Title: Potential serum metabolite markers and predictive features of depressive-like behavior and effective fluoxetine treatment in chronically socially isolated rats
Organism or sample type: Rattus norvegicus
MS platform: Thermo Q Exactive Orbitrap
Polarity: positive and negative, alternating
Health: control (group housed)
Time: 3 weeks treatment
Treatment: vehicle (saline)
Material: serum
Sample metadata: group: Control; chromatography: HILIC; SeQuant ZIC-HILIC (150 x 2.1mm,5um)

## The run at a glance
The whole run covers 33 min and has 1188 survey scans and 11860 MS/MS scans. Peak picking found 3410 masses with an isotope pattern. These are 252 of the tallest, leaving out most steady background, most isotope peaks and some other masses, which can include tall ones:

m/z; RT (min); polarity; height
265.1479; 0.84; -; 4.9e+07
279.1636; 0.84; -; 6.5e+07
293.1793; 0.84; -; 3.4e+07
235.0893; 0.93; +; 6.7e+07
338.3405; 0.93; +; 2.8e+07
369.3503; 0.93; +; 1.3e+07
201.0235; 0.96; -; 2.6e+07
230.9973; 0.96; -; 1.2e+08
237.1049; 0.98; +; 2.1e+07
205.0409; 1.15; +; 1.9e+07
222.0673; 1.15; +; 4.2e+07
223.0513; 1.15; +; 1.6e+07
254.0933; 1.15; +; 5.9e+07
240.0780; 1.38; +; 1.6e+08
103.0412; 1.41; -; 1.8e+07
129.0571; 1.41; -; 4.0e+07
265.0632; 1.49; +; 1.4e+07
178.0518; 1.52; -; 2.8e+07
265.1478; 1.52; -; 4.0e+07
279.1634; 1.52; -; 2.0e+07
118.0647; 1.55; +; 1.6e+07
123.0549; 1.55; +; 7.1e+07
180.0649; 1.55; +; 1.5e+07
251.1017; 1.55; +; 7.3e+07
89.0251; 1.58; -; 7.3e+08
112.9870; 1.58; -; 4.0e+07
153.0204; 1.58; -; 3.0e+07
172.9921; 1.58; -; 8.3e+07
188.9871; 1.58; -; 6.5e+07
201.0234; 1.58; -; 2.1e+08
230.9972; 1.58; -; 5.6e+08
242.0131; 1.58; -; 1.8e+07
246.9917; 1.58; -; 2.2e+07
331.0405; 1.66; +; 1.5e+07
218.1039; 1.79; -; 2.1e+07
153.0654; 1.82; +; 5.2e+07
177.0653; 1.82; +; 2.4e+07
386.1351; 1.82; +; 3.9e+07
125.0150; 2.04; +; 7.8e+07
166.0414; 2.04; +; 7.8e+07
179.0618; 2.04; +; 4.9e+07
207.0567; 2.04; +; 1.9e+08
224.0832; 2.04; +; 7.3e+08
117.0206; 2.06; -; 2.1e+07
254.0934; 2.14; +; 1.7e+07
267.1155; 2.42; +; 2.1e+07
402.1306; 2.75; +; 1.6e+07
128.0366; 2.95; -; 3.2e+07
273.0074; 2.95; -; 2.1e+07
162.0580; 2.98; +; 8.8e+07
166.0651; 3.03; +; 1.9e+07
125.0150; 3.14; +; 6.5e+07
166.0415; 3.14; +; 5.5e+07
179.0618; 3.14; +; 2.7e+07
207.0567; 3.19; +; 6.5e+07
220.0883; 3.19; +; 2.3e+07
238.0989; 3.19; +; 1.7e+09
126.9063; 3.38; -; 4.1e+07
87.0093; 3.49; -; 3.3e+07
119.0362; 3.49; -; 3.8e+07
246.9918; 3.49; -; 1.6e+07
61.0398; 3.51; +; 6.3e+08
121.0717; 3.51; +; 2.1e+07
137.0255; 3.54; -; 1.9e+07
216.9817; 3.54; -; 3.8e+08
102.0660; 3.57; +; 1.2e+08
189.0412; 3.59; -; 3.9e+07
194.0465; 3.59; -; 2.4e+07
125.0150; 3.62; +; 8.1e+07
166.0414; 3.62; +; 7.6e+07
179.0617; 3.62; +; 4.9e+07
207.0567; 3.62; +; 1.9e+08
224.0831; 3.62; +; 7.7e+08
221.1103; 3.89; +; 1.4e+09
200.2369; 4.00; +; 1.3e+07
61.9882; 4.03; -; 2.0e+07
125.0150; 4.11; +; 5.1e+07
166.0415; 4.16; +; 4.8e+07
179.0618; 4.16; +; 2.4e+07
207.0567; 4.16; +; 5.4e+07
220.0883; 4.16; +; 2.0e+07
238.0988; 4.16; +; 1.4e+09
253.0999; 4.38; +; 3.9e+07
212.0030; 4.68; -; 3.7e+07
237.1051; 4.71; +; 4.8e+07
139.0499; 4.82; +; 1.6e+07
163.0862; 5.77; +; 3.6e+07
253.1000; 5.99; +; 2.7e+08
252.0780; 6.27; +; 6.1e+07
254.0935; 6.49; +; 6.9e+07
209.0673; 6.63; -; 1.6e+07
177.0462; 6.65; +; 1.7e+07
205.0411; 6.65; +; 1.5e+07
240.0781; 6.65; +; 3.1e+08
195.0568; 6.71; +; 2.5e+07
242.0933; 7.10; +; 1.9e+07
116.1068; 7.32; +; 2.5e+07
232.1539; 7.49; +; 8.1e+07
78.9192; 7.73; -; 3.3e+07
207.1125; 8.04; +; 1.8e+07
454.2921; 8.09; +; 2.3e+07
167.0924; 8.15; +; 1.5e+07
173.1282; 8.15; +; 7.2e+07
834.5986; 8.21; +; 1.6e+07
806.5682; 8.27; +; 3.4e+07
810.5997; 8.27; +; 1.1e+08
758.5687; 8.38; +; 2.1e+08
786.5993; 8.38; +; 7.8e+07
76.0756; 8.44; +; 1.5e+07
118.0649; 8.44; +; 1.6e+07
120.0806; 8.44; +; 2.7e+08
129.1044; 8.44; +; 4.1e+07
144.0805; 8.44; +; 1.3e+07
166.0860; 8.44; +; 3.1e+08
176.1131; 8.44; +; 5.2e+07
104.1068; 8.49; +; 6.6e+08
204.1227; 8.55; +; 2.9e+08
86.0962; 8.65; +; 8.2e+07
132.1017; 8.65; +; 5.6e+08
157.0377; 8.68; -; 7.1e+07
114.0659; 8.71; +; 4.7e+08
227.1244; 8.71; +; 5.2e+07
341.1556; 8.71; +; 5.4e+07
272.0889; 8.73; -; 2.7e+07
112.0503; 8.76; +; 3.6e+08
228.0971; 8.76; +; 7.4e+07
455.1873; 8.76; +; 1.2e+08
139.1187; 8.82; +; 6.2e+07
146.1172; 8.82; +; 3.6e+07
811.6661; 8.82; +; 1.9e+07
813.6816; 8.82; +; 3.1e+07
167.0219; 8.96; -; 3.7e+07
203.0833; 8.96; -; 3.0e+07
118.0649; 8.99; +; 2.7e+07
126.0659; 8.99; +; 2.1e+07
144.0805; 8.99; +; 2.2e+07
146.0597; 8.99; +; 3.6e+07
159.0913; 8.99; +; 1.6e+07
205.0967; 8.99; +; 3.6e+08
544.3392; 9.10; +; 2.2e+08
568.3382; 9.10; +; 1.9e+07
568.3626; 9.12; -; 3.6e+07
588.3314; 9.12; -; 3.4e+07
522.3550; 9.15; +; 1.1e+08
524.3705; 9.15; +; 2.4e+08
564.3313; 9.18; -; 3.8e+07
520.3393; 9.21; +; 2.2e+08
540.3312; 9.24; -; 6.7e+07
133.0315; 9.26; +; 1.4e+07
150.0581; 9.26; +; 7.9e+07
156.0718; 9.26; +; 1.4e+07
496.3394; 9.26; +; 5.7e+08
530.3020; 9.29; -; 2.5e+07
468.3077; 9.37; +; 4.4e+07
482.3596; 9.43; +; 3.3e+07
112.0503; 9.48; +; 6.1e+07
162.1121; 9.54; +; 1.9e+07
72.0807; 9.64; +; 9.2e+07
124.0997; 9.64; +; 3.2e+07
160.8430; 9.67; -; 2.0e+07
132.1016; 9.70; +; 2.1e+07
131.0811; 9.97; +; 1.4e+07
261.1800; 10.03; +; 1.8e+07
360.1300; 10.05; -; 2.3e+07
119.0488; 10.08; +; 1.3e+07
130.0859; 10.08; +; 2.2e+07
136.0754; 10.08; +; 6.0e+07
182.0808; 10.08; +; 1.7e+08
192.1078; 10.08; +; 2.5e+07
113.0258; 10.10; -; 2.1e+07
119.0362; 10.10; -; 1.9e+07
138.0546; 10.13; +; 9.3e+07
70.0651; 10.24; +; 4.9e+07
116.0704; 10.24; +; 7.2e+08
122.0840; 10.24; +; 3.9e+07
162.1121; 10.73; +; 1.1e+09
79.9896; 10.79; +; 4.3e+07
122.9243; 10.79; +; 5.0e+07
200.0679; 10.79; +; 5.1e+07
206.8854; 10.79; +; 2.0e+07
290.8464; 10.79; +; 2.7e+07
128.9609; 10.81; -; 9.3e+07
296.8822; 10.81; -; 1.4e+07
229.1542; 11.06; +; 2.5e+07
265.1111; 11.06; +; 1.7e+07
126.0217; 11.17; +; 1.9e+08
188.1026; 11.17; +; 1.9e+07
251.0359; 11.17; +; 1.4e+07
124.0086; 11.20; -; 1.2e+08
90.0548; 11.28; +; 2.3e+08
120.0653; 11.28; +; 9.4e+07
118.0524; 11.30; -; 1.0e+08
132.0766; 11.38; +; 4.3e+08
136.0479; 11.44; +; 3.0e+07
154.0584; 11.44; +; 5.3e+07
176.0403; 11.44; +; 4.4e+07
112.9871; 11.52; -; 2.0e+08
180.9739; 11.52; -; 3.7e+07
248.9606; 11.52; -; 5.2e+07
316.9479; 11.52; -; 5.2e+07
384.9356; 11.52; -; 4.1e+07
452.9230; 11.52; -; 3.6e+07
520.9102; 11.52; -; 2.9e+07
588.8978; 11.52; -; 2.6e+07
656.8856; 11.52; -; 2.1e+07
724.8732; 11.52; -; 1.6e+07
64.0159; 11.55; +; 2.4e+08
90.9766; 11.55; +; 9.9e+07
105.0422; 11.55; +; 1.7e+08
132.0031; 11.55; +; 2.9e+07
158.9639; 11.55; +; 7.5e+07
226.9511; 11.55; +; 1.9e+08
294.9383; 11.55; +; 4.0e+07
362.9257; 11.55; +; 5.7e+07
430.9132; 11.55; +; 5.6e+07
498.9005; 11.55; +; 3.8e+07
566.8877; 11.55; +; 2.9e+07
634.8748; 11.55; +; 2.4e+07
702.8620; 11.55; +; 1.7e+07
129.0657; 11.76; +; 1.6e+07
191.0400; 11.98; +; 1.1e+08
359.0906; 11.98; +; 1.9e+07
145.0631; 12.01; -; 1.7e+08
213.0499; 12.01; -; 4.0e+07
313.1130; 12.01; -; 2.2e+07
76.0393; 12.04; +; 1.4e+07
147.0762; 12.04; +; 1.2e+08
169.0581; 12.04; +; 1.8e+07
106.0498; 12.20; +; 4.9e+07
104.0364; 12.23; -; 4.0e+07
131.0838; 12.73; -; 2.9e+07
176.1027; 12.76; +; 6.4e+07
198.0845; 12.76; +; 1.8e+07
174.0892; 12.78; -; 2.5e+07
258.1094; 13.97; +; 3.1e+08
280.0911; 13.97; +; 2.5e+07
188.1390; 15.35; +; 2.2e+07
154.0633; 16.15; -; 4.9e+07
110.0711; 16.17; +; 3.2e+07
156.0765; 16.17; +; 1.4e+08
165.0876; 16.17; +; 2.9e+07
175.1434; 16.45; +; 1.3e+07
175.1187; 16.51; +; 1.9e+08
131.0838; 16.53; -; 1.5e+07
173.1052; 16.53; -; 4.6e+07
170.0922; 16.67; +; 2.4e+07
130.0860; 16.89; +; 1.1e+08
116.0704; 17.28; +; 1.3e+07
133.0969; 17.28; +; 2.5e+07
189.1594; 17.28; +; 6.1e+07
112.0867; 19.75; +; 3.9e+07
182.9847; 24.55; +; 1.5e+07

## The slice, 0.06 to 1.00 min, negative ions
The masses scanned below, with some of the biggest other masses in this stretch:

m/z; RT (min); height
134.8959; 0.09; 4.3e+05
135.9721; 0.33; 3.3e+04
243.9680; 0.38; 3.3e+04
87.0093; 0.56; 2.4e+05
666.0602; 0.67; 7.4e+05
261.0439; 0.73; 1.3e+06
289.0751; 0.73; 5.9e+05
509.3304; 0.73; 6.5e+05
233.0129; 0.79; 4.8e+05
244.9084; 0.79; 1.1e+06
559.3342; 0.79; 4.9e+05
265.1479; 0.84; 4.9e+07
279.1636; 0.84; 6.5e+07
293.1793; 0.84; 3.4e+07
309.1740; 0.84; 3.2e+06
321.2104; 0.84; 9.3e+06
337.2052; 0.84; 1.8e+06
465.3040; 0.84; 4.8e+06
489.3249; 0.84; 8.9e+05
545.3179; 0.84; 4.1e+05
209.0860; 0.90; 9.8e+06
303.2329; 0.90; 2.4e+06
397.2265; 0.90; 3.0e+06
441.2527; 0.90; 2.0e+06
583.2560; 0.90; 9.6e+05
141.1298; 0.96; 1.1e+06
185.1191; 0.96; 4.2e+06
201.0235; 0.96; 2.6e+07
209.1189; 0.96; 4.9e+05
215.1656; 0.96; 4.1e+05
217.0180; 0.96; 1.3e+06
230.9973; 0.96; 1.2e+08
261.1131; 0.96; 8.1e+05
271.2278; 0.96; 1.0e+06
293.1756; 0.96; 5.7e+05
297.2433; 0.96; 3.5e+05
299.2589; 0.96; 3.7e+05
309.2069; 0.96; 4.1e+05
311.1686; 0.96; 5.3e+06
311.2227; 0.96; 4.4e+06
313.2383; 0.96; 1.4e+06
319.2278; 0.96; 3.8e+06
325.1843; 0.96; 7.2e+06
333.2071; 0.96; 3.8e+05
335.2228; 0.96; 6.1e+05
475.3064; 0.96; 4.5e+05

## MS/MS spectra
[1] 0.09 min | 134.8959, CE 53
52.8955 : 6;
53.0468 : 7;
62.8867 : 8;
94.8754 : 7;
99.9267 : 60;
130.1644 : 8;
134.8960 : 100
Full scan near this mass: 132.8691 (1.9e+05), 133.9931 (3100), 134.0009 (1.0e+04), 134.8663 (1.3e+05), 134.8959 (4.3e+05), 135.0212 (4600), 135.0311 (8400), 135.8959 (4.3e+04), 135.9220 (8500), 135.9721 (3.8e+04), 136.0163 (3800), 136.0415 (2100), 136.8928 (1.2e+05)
Likely inorganic or metal-containing ion.

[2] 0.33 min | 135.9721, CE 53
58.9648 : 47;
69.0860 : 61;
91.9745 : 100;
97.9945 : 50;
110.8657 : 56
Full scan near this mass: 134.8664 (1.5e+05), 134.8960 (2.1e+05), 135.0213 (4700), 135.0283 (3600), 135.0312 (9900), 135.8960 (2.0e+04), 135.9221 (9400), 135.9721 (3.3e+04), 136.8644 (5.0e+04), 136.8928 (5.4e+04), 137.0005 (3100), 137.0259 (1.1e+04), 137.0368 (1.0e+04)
Likely inorganic or metal-containing ion. The spectrum may be mixed.

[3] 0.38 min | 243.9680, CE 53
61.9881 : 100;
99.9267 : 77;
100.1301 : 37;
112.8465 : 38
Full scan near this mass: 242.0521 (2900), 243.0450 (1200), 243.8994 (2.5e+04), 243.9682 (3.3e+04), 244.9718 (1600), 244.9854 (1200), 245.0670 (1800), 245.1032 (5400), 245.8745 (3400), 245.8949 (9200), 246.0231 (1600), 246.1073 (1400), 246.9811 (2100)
Likely inorganic or metal-containing ion.

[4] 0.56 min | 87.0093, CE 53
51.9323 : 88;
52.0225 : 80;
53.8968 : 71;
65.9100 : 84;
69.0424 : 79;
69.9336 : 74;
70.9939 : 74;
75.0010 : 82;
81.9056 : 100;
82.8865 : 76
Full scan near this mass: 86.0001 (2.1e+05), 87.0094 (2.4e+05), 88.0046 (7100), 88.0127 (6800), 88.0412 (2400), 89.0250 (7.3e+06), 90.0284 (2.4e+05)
Likely inorganic or metal-containing ion.

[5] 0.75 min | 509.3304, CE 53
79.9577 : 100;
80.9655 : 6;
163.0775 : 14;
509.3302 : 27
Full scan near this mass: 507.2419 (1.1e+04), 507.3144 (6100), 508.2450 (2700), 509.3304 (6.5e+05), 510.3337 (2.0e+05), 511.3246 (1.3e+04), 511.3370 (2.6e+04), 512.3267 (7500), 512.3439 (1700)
Likely formula C29H50O5S ([M-H]-, ion C29H49O5S-).
Peak assignments: 80.9655 = HO3S-; 163.0775 = C10H11O2-; 509.3302 = C29H49O5S- (precursor)
Candidates for C29H50O5S [M-H]-, with the chance of each: Cc1c(C)c2c(c(C)c1OS(=O)(=O)O)CCC(C)(CCCC(C)CCCC(C)CCCC(C)C)O2 (in silico) 21%; other 79%

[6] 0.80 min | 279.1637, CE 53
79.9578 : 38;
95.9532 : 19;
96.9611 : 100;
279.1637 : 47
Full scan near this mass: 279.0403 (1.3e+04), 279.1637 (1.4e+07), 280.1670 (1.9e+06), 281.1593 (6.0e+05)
Reads as calcium adduct ion (CaC15H27O2-).

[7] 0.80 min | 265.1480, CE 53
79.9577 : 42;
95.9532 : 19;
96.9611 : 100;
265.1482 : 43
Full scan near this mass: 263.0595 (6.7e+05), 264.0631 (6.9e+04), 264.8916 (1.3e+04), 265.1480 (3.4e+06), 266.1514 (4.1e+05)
Tentatively Dodecyl sulfate, CCCCCCCCCCCCOS(=O)(=O)O or a related isomer (C12H26O4S, [M-H]-). Class: Organic sulfuric acids and derivatives.
Peak assignments: 96.9611 = HO4S- (loss of C12H24); 265.1482 = C12H25O4S- (precursor)

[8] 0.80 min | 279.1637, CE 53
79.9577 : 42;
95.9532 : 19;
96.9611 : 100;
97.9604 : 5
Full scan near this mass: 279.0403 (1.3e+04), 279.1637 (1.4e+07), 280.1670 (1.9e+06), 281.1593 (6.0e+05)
Reads as calcium adduct ion (CaC15H27O2-).

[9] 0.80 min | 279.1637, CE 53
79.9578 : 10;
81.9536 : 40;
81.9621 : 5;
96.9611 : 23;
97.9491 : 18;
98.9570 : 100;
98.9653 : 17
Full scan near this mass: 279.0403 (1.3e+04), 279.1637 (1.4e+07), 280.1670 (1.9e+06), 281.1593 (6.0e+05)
Likely inorganic or metal-containing ion.

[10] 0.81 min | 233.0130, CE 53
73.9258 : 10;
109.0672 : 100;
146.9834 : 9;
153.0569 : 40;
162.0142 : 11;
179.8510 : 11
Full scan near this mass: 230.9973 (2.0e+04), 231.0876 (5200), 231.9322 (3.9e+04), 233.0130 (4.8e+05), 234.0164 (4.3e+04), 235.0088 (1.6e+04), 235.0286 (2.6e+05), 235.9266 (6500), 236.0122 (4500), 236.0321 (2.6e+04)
Ion formula probably C8H9O6S-. A better scan would help confirm this.

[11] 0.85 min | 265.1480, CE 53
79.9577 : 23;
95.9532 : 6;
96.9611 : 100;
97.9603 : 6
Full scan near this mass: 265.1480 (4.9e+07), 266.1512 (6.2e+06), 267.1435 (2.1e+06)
Tentatively Dodecyl sulfate, CCCCCCCCCCCCOS(=O)(=O)O or a related isomer (C12H26O4S, [M-H]-). Class: Organic sulfuric acids and derivatives.
Peak assignments: 96.9611 = HO4S- (loss of C12H24)

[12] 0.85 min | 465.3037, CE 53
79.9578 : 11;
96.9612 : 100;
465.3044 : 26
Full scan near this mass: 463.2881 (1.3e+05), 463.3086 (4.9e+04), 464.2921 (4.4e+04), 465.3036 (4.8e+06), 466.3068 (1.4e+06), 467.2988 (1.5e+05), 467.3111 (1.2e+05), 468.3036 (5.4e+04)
[M-H]- of C27H46O4S; probably cholesterol sulfate, CC(C)CCCC(C)C1CCC2C3CC=C4CC(OS(=O)(=O)O)CCC4(C)C3CCC12C or a near isomer. Class: Steroids and steroid derivatives.
Peak assignments: 96.9612 = HO4S-; 465.3044 = C27H45O4S- (precursor)
Candidates for C27H46O4S [M-H]-, with the chance of each: cholesterol sulfate, CC(C)CCCC(C)C1CCC2C3CC=C4CC(OS(=O)(=O)O)CCC4(C)C3CCC12C 32%; other 68%

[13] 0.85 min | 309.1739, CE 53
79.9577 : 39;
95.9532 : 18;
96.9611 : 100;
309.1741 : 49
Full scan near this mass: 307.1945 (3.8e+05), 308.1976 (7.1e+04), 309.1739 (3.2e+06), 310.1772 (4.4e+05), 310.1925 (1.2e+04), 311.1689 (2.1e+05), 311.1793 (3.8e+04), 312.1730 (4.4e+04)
Tentatively C12-ae1s (tentative), CCCCCCCCCCCCOCCOS(=O)(=O)O or a related isomer (C14H30O5S, [M-H]-). Class: Organic sulfuric acids and derivatives.
Peak assignments: 96.9611 = HO4S-; 309.1741 = C14H29O5S- (precursor)

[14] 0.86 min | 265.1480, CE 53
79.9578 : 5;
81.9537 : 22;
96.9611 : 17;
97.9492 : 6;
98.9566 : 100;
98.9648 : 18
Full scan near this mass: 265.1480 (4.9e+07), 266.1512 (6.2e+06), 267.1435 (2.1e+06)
Likely inorganic or metal-containing ion.

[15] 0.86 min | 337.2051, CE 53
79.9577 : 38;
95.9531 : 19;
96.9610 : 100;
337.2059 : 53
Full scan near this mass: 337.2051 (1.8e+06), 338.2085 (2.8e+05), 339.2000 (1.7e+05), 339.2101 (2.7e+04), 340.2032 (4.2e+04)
Tentatively 2-tetradecoxyethyl hydrogen sulfate, CCCCCCCCCCCCCCOCCOS(=O)(=O)O or a related isomer (C16H34O5S, [M-H]-). Class: Organic sulfuric acids and derivatives.
Peak assignments: 96.9610 = HO4S-; 337.2059 = C16H33O5S- (precursor)

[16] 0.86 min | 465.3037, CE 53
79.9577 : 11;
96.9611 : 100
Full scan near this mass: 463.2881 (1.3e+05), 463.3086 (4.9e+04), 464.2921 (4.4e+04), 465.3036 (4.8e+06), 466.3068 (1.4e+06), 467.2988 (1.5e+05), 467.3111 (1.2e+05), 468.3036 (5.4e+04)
Tentatively cholesterol sulfate, CC(C)CCCC(C)C1CCC2C3CC=C4CC(OS(=O)(=O)O)CCC4(C)C3CCC12C (C27H46O4S, [M-H]-).
Peak assignments: 96.9611 = HO4S-
Candidates for C27H46O4S [M-H]-, with the chance of each: cholesterol sulfate, CC(C)CCCC(C)C1CCC2C3CC=C4CC(OS(=O)(=O)O)CCC4(C)C3CCC12C 52%; other 48%

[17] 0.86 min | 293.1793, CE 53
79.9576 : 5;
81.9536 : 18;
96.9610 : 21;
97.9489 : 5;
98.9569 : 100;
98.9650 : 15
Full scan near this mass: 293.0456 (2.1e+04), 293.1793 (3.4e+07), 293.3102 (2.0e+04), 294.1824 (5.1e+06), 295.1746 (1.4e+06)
Ion formula C14H29O4S-; adduct and structure open. A better scan would help confirm this. Some main peaks are unassigned, so the spectrum may be mixed.

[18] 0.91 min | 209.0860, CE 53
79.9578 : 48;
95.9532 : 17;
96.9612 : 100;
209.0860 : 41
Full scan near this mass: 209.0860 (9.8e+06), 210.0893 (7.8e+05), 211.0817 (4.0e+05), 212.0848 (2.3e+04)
Likely inorganic or metal-containing ion.

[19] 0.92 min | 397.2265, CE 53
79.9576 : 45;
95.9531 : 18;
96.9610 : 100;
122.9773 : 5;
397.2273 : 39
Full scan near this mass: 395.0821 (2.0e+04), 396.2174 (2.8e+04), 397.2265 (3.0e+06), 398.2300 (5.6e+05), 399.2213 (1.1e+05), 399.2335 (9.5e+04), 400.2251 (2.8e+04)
Tentatively 2-[2-(2-dodecoxyethoxy)ethoxy]ethyl hydrogen sulfate, CCCCCCCCCCCCOCCOCCOCCOS(=O)(=O)O or a related isomer (C18H38O7S, [M-H]-). Class: Organic sulfuric acids and derivatives.
Peak assignments: 96.9610 = HO4S-; 397.2273 = C18H37O7S- (precursor)

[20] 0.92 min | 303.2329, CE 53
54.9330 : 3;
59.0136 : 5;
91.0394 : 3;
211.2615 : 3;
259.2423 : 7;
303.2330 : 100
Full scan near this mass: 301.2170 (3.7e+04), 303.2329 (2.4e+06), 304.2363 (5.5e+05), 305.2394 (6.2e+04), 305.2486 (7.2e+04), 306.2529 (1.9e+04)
Ion formula C20H31O2-; adduct and structure open. A better scan would help confirm this.

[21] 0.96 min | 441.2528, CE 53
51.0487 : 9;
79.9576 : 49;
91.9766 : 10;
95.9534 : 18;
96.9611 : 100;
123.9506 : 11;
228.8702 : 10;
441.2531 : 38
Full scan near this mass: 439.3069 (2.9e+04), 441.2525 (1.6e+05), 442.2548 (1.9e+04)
Ion formula probably C20H41O8S-. This ion alone may not settle the call.
Peak assignments: 96.9611 = HO4S-; 441.2531 = C20H41O8S- (precursor)

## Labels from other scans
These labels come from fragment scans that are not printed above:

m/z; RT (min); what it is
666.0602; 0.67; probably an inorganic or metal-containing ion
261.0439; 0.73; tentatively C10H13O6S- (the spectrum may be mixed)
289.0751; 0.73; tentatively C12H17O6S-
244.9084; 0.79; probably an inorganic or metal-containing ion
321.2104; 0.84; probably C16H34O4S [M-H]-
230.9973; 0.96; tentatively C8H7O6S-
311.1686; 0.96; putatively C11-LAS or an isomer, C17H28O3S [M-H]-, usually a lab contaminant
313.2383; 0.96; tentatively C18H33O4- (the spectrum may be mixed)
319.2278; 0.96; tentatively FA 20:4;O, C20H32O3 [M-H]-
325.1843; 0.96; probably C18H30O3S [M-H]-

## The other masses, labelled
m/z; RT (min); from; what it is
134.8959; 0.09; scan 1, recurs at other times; probably an inorganic or metal-containing ion (perhaps background, or a peak's tail)
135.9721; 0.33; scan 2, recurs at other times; probably an inorganic or metal-containing ion (perhaps background, or a peak's tail)
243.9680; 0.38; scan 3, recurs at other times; probably an inorganic or metal-containing ion (perhaps background, or a peak's tail)
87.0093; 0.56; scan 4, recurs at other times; probably an inorganic or metal-containing ion (perhaps background, or a peak's tail)
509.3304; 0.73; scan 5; probably C29H50O5S [M-H]-
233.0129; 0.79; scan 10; tentatively C8H9O6S-
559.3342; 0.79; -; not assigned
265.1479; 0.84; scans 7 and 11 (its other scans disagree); tentatively Dodecyl sulfate or an isomer, C12H26O4S [M-H]-, usually a lab contaminant
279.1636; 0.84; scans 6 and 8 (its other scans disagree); probably a calcium adduct ion
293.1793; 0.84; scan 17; probably C14H29O4S- (the spectrum may be mixed)
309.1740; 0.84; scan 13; tentatively C12-ae1s (tentative) or an isomer, C14H30O5S [M-H]-, usually a lab contaminant
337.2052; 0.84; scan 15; tentatively 2-tetradecoxyethyl hydrogen sulfate or an isomer, C16H34O5S [M-H]-, usually a lab contaminant
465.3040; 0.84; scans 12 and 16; likely cholesterol sulfate or an isomer, C27H46O4S [M-H]-
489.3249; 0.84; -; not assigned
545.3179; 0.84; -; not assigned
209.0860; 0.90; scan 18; probably an inorganic or metal-containing ion
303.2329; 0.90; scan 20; probably C20H31O2-
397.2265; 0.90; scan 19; tentatively 2-[2-(2-dodecoxyethoxy)ethoxy]ethyl hydrogen sulfate or an isomer, C18H38O7S [M-H]-, usually a lab contaminant
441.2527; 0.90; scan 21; tentatively C20H41O8S-
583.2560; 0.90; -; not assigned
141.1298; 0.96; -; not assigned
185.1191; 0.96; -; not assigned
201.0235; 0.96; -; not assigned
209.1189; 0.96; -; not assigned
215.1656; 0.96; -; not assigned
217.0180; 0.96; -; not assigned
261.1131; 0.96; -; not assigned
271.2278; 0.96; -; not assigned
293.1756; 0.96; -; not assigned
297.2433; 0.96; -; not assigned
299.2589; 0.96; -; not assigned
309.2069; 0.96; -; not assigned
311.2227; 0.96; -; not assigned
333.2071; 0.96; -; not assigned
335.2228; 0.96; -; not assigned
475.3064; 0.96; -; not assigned